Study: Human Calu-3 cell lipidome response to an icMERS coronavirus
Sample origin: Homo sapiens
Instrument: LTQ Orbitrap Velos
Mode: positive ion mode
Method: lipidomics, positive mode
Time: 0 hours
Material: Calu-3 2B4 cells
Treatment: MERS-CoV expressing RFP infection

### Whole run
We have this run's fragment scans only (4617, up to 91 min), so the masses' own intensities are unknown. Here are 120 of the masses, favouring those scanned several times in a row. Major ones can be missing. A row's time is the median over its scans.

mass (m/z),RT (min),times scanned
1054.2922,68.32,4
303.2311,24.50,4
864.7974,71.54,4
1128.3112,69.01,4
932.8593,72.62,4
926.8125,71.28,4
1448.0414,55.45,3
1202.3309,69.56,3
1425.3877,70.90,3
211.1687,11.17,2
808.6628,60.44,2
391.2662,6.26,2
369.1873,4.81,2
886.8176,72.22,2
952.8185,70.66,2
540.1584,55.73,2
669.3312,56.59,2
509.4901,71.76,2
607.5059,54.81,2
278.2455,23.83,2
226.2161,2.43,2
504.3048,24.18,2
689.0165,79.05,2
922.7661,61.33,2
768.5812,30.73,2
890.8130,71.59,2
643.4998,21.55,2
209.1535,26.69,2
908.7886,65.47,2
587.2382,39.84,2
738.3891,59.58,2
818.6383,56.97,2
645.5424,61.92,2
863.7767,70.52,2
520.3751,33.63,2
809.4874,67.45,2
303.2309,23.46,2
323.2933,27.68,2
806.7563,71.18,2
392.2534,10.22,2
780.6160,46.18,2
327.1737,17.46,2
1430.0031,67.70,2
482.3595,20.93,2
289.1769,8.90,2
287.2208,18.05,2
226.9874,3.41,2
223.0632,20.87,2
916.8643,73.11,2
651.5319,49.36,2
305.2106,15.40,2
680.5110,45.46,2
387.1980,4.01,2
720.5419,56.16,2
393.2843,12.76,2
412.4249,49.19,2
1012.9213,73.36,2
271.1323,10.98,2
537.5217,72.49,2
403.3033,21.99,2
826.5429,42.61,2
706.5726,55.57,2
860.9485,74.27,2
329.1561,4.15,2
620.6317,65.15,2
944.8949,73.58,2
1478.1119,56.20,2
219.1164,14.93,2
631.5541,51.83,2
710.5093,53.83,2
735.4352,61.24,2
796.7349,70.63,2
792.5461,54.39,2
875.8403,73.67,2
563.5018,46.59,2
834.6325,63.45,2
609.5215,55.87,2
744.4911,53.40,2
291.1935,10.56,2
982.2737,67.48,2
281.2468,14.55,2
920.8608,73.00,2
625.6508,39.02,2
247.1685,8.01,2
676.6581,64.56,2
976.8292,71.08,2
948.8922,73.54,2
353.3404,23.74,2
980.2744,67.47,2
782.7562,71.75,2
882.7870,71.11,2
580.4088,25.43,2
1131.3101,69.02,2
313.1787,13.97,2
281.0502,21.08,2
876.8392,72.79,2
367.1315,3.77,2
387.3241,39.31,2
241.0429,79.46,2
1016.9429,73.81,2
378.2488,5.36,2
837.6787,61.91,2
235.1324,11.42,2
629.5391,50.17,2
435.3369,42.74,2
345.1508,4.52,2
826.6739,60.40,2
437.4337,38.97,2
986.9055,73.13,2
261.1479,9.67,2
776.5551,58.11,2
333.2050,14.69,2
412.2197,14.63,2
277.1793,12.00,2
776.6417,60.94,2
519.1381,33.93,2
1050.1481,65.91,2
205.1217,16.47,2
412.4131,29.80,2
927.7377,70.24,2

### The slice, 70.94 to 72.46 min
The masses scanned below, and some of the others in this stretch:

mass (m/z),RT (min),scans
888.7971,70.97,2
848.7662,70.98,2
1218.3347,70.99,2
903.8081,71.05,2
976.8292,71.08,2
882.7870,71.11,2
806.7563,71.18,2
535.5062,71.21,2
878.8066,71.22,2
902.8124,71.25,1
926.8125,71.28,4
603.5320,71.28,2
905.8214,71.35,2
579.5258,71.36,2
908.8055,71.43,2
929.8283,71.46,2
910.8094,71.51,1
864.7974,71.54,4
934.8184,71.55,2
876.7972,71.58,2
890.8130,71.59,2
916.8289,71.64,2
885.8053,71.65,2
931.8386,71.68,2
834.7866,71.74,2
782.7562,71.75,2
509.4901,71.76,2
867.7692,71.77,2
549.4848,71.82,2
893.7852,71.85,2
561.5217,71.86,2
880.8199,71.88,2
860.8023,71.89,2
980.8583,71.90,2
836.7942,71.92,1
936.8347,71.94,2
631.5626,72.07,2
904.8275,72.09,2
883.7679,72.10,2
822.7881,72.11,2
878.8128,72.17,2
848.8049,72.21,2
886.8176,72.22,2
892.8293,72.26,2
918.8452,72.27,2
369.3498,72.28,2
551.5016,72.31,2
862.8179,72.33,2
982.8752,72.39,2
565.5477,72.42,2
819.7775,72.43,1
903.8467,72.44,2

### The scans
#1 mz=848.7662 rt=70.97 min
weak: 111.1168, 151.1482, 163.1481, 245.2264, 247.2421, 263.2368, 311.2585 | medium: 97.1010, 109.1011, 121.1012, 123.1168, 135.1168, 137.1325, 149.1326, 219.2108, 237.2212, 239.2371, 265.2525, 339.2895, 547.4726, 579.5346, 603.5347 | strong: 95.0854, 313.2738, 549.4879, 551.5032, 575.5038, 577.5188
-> [M+NH4]+ of TG 50:2, C53H98O6 (rule-based lipid annotation).
Peaks:
603.5347 C39H71O4+
579.5346 C37H71O4+
577.5188 C37H69O4+
575.5038 C37H67O4+
551.5032 C35H67O4+
549.4879 C35H65O4+
547.4726 C35H63O4+
339.2895 C21H39O3+
313.2738 C19H37O3+
311.2585 C19H35O3+
265.2525 C18H33O+
263.2368 C18H31O+
247.2421 C18H31+
245.2264 C18H29+
239.2371 C16H31O+
237.2212 C16H29O+
219.2108 C16H27+
149.1326 C11H17+
137.1325 C10H17+
135.1168 C10H15+
123.1168 C9H15+
121.1012 C9H13+
109.1011 C8H13+
97.1010 C7H13+
95.0854 C7H11+

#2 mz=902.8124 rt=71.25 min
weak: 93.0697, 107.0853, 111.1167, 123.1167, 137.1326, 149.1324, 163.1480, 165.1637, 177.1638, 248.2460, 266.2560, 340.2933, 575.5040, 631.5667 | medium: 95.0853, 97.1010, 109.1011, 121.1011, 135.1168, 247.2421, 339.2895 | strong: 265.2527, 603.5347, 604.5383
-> [M+NH4]+ of TG 54:3, C57H104O6 (rule-based lipid annotation). Only the total of carbons and double bonds is known.
Peaks:
603.5347 C39H71O4+
339.2895 C21H39O3+
265.2527 C18H33O+
247.2421 C18H31+
149.1324 C11H17+
135.1168 C10H15+
121.1011 C9H13+
109.1011 C8H13+
97.1010 C7H13+
95.0853 C7H11+

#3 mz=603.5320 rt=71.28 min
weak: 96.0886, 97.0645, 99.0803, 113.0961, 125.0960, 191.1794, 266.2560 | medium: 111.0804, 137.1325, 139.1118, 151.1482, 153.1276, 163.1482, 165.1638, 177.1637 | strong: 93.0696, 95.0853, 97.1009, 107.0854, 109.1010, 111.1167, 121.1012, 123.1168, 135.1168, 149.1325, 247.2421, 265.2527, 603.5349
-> The ion is C39H71O4+. Class: Glycerolipids.
Peaks:
603.5349 C39H71O4+ (precursor)
265.2527 C18H33O+
247.2421 C18H31+
191.1794 C14H23+
177.1637 C13H21+
165.1638 C12H21+
163.1482 C12H19+
153.1276 C10H17O+
151.1482 C11H19+
149.1325 C11H17+
139.1118 C9H15O+
137.1325 C10H17+
135.1168 C10H15+
125.0960 C8H13O+
123.1168 C9H15+
121.1012 C9H13+
113.0961 C7H13O+
111.1167 C8H15+
111.0804 C7H11O+
109.1010 C8H13+
107.0854 C8H11+
99.0803 C6H11O+
97.1009 C7H13+
97.0645 C6H9O+
95.0853 C7H11+
93.0696 C7H9+

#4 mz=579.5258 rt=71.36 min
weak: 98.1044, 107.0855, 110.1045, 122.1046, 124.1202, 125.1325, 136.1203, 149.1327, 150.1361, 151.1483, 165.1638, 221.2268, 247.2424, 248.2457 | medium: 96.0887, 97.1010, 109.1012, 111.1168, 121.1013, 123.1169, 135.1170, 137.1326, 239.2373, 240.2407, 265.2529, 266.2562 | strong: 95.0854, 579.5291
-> Fragments with one fitting formula: 165.1638 C12H21+, 151.1483 C11H19+, 149.1327 C11H17+, 137.1326 C10H17+, 135.1170 C10H15+, 125.1325 C9H17+, 123.1169 C9H15+, 121.1013 C9H13+, 111.1168 C8H15+, 109.1012 C8H13+, 107.0855 C8H11+, 97.1010 C7H13+, 95.0854 C7H11+. No formula scored well. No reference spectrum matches.

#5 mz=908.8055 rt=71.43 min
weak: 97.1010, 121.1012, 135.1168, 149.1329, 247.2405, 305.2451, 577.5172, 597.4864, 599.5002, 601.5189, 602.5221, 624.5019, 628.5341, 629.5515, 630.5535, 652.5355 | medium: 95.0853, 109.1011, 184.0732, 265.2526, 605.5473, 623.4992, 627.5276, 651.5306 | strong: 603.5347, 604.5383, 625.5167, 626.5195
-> Best ion formula, uncertain: C59H106NO5+. Another ion of the same compound would help confirm this.
Peaks:
625.5167 C41H69O4+
605.5473 C39H73O4+
603.5347 C39H71O4+
601.5189 C39H69O4+
597.4864 C39H65O4+
265.2526 C18H33O+
135.1168 C10H15+
121.1012 C9H13+
109.1011 C8H13+
95.0853 C7H11+

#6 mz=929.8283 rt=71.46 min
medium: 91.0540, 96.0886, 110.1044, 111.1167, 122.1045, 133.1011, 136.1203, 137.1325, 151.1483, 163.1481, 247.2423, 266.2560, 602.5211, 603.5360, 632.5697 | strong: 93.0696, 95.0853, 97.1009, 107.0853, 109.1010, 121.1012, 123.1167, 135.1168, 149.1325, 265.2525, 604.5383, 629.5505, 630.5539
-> Best ion formula, uncertain: C59H110NO6+.

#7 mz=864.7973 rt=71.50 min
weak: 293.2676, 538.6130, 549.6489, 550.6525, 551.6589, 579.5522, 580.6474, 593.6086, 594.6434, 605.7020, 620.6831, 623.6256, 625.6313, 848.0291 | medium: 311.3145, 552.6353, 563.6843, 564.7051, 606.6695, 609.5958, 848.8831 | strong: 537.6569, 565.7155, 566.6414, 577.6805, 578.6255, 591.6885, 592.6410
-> Best ion formula, uncertain: C54H106NO6+. This scan alone may not settle the call.

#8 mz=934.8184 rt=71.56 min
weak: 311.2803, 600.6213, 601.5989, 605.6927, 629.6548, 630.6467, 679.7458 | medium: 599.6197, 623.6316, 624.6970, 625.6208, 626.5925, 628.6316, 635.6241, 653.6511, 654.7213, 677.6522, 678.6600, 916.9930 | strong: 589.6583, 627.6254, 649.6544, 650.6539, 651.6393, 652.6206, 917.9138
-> Best ion formula, uncertain: C61H108NO5+. This scan alone may not settle the call.

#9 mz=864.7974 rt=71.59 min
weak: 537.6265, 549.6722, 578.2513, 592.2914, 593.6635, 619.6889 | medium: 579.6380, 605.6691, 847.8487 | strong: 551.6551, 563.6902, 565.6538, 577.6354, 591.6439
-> Best ion formula, uncertain: C54H106NO6+. This scan alone may not settle the call.

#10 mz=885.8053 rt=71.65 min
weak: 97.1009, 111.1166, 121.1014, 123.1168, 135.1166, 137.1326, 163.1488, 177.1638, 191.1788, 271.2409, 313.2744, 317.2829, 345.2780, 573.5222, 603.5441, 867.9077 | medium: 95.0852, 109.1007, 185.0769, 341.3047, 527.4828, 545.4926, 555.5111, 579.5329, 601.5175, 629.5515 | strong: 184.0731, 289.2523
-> Fragments with one fitting formula: 109.1007 C8H13+, 95.0852 C7H11+. No formula scored well. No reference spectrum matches.

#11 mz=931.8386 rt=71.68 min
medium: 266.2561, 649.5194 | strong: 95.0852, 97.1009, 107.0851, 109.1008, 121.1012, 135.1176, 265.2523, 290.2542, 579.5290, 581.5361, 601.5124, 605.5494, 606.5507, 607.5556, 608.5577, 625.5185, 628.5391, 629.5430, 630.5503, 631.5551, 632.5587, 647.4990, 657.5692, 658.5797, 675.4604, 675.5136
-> Best ion formula, uncertain: C58H111N2O6+. Another ion of the same compound would help confirm this.
Peaks:
658.5797 C42H76NO4+
657.5692 C42H75NO4+•
632.5587 C40H74NO4+
631.5551 C40H73NO4+•
601.5124 C34H69N2O6+
265.2523 C18H33O+
135.1176 C10H15+
121.1012 C9H13+
109.1008 C8H13+
107.0851 C8H11+
97.1009 C7H13+
95.0852 C7H11+

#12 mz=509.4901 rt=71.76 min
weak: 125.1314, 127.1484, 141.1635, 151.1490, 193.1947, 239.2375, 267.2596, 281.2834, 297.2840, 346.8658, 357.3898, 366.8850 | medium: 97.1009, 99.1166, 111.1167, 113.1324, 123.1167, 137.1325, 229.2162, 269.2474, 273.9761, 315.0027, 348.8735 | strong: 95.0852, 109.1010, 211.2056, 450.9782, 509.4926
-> Best ion formula, uncertain: C33H65O3+. This scan alone may not settle the call.
Peaks:
509.4926 C33H65O3+ (precursor)
281.2834 C19H37O+
269.2474 C17H33O2+
239.2375 C16H31O+
229.2162 C14H29O2+
211.2056 C14H27O+
193.1947 C14H25+
151.1490 C11H19+
141.1635 C10H21+
137.1325 C10H17+
127.1484 C9H19+
123.1167 C9H15+
113.1324 C8H17+
111.1167 C8H15+
109.1010 C8H13+
99.1166 C7H15+
97.1009 C7H13+
95.0852 C7H11+

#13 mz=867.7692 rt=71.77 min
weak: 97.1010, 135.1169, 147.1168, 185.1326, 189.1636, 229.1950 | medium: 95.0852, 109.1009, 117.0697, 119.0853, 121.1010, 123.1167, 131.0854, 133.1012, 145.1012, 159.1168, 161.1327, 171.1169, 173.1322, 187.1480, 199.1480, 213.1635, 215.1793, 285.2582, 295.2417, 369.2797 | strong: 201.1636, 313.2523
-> Fragments with one fitting formula: 173.1322 C13H17+, 171.1169 C13H15+, 161.1327 C12H17+, 159.1168 C12H15+, 145.1012 C11H13+, 133.1012 C10H13+, 131.0854 C10H11+, 123.1167 C9H15+, 121.1010 C9H13+, 119.0853 C9H11+, 117.0697 C9H9+, 109.1009 C8H13+, 95.0852 C7H11+. No formula scored well. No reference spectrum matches.

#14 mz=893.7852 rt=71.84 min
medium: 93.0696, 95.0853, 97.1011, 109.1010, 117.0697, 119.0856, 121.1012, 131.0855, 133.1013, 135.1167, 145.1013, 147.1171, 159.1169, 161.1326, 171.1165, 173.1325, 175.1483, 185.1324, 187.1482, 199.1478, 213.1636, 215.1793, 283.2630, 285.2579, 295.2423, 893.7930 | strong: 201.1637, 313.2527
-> Fragments with one fitting formula: 173.1325 C13H17+, 171.1165 C13H15+, 161.1326 C12H17+, 159.1169 C12H15+, 147.1171 C11H15+, 145.1013 C11H13+, 135.1167 C10H15+, 133.1013 C10H13+, 131.0855 C10H11+, 121.1012 C9H13+, 119.0856 C9H11+, 117.0697 C9H9+, 109.1010 C8H13+, 97.1011 C7H13+, 95.0853 C7H11+, 93.0696 C7H9+. No formula scored well. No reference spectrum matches.

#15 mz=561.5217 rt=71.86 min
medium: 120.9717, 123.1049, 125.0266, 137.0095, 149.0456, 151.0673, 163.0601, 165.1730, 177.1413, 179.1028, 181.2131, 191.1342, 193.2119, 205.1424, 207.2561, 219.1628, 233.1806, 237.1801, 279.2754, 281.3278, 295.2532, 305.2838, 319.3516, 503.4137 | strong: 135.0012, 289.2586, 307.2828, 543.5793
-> Best ion formula, uncertain: C37H69O3+. Another ion of the same compound would help confirm this. Much of the strong signal is not assigned to this ion.

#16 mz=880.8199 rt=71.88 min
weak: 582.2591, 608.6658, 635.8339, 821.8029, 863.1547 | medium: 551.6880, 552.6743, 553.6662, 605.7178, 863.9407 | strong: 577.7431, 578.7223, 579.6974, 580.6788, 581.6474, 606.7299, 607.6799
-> Best ion formula, uncertain: C55H108NO6+. What was isolated is the M+2 isotope of that ion.

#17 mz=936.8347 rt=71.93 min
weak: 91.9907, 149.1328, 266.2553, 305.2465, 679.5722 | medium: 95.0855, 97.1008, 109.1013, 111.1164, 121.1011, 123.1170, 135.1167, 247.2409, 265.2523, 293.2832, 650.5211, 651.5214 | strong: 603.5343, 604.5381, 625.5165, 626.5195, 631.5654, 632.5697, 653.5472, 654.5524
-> Best ion formula, uncertain: C61H110NO5+.
Peaks:
653.5472 C43H73O4+
631.5654 C41H75O4+
625.5165 C41H69O4+
603.5343 C39H71O4+
293.2832 C20H37O+
265.2523 C18H33O+
247.2409 C18H31+
149.1328 C11H17+
135.1167 C10H15+
123.1170 C9H15+
121.1011 C9H13+
111.1164 C8H15+
109.1013 C8H13+
97.1008 C7H13+
95.0855 C7H11+

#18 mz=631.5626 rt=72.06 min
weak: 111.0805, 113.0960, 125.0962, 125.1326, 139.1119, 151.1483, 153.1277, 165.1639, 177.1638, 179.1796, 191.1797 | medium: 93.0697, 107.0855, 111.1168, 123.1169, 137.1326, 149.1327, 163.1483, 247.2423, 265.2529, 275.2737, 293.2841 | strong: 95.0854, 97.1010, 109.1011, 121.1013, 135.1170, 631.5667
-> Best ion formula, uncertain: C41H75O4+.
Peaks:
631.5667 C41H75O4+ (precursor)
293.2841 C20H37O+
275.2737 C20H35+
265.2529 C18H33O+
247.2423 C18H31+
191.1797 C14H23+
179.1796 C13H23+
177.1638 C13H21+
165.1639 C12H21+
163.1483 C12H19+
153.1277 C10H17O+
151.1483 C11H19+
149.1327 C11H17+
139.1119 C9H15O+
137.1326 C10H17+
135.1170 C10H15+
125.1326 C9H17+
125.0962 C8H13O+
123.1169 C9H15+
121.1013 C9H13+
113.0960 C7H13O+
111.1168 C8H15+
111.0805 C7H11O+
109.1011 C8H13+
107.0855 C8H11+
97.1010 C7H13+
95.0854 C7H11+
93.0697 C7H9+

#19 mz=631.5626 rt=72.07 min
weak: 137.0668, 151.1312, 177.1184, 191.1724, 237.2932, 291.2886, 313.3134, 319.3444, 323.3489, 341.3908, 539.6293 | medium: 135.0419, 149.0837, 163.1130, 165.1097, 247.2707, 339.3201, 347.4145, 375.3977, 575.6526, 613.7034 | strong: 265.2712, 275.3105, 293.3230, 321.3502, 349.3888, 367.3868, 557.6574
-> Best ion formula, uncertain: C41H75O4+. This scan alone may not settle the call.

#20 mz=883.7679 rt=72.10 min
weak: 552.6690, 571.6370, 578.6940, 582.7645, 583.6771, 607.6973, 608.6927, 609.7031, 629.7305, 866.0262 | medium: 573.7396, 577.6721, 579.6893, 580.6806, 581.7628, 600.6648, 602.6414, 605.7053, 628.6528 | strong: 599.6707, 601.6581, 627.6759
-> The ion is C55H104NaO6+. This scan alone may not settle the call.

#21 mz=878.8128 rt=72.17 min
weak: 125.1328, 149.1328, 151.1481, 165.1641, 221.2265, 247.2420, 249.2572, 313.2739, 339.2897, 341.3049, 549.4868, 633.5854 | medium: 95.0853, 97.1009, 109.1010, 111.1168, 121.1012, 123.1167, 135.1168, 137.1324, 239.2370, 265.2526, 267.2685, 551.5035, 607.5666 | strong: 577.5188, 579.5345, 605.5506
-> Level 3: TG 52:1 | C55H104O6 | [M+NH4]+.
Peaks:
607.5666 C39H75O4+
605.5506 C39H73O4+
579.5345 C37H71O4+
577.5188 C37H69O4+
551.5035 C35H67O4+
341.3049 C21H41O3+
313.2739 C19H37O3+
267.2685 C18H35O+
265.2526 C18H33O+
247.2420 C18H31+
239.2370 C16H31O+
137.1324 C10H17+
135.1168 C10H15+
123.1167 C9H15+
121.1012 C9H13+
111.1168 C8H15+
109.1010 C8H13+
97.1009 C7H13+
95.0853 C7H11+

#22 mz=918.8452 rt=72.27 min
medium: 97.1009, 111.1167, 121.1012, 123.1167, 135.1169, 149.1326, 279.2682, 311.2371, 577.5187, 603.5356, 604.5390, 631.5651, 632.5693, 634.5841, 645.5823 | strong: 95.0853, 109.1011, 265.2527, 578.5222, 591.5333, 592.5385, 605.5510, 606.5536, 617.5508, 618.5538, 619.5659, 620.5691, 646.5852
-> Lipid: TG 55:2 (C58H108O6, [M+NH4]+).
Peaks:
645.5823 C42H77O4+
631.5651 C41H75O4+
619.5659 C40H75O4+
617.5508 C40H73O4+
605.5510 C39H73O4+
603.5356 C39H71O4+
591.5333 C38H71O4+
577.5187 C37H69O4+
311.2371 C22H31O+
279.2682 C19H35O+
265.2527 C18H33O+
149.1326 C11H17+
135.1169 C10H15+
123.1167 C9H15+
121.1012 C9H13+
111.1167 C8H15+
109.1011 C8H13+
97.1009 C7H13+
95.0853 C7H11+

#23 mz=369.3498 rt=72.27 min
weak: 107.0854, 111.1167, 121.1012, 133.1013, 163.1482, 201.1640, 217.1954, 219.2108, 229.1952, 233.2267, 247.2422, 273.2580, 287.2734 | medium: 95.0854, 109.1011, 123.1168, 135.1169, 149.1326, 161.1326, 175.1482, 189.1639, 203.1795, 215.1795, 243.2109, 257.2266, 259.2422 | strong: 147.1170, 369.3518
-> The ion is C27H45+. Class: Steroids and steroid derivatives.
Peaks:
369.3518 C27H45+ (precursor)
287.2734 C21H35+
273.2580 C20H33+
259.2422 C19H31+
257.2266 C19H29+
247.2422 C18H31+
243.2109 C18H27+
233.2267 C17H29+
229.1952 C17H25+
219.2108 C16H27+
217.1954 C16H25+
215.1795 C16H23+
203.1795 C15H23+
201.1640 C15H21+
189.1639 C14H21+
175.1482 C13H19+
163.1482 C12H19+
161.1326 C12H17+
149.1326 C11H17+
147.1170 C11H15+
135.1169 C10H15+
133.1013 C10H13+
123.1168 C9H15+
121.1012 C9H13+
111.1167 C8H15+
109.1011 C8H13+
107.0854 C8H11+
95.0854 C7H11+

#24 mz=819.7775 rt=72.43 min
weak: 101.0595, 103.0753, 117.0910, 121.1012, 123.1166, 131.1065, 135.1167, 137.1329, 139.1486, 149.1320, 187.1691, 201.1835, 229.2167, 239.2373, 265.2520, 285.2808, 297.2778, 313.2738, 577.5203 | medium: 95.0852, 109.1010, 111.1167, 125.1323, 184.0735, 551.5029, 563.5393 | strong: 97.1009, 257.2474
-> C53H103O5+; most likely C53H102O5 as [M+H]+. No structure assigned. Class: Glycerolipids.
Peaks:
563.5393 C37H71O3+
551.5029 C35H67O4+
257.2474 C16H33O2+
239.2373 C16H31O+
125.1323 C9H17+
111.1167 C8H15+
109.1010 C8H13+
103.0753 C5H11O2+
97.1009 C7H13+
95.0852 C7H11+

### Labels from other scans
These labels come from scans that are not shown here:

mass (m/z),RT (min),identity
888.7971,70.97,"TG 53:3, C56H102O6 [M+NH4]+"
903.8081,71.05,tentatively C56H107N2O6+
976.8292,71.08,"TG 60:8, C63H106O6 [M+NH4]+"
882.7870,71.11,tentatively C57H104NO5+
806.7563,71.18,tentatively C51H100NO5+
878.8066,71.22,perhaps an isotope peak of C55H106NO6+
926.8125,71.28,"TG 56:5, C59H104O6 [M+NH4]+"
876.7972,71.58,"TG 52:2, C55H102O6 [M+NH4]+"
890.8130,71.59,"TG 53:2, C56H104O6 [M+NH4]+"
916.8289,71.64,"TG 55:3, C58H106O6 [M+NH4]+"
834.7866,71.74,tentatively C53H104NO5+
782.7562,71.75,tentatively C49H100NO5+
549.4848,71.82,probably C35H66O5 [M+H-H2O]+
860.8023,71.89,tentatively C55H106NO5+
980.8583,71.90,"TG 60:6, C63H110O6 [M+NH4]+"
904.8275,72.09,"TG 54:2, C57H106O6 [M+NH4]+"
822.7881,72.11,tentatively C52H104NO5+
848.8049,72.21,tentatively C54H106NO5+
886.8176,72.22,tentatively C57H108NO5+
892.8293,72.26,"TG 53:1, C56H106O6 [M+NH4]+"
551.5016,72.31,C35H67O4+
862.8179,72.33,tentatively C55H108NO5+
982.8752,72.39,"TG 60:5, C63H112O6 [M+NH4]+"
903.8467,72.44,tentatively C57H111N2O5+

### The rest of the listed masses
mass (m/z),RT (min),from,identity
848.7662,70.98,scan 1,"TG 50:2, C53H98O6 [M+NH4]+"
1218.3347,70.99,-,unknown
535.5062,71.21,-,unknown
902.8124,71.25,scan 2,"TG 54:3, C57H104O6 [M+NH4]+"
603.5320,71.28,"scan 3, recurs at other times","C39H71O4+ (perhaps background, or a peak's tail)"
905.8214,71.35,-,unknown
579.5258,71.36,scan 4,unknown
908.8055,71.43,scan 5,tentatively C59H106NO5+
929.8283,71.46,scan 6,perhaps an isotope peak of C59H110NO6+
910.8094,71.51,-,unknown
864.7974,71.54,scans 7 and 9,tentatively C54H106NO6+
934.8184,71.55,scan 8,tentatively C61H108NO5+
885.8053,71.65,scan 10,unknown
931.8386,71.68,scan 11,tentatively C58H111N2O6+
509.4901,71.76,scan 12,tentatively C33H65O3+
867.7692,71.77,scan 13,unknown
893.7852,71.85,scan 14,unknown
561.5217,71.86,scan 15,tentatively C37H69O3+ (the spectrum may be mixed)
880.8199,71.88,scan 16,perhaps an isotope peak of C55H108NO6+
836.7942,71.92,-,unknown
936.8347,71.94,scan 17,tentatively C61H110NO5+
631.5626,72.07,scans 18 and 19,tentatively C41H75O4+
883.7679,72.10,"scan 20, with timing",probably [M+Na]+ of the molecule that gives 878.8128 (TG 52:1)
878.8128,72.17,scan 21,"TG 52:1, C55H104O6 [M+NH4]+"
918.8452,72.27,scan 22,"TG 55:2, C58H108O6 [M+NH4]+"
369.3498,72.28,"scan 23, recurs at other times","C27H45+ (perhaps background, or a peak's tail)"
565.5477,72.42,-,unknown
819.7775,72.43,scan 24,probably C53H102O5 [M+H]+

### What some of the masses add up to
- At 72.17 min, 2 masses probably come from one molecule, TG 52:1 (C55H104O6): 878.8128 [M+NH4]+ and 883.7679 [M+Na]+.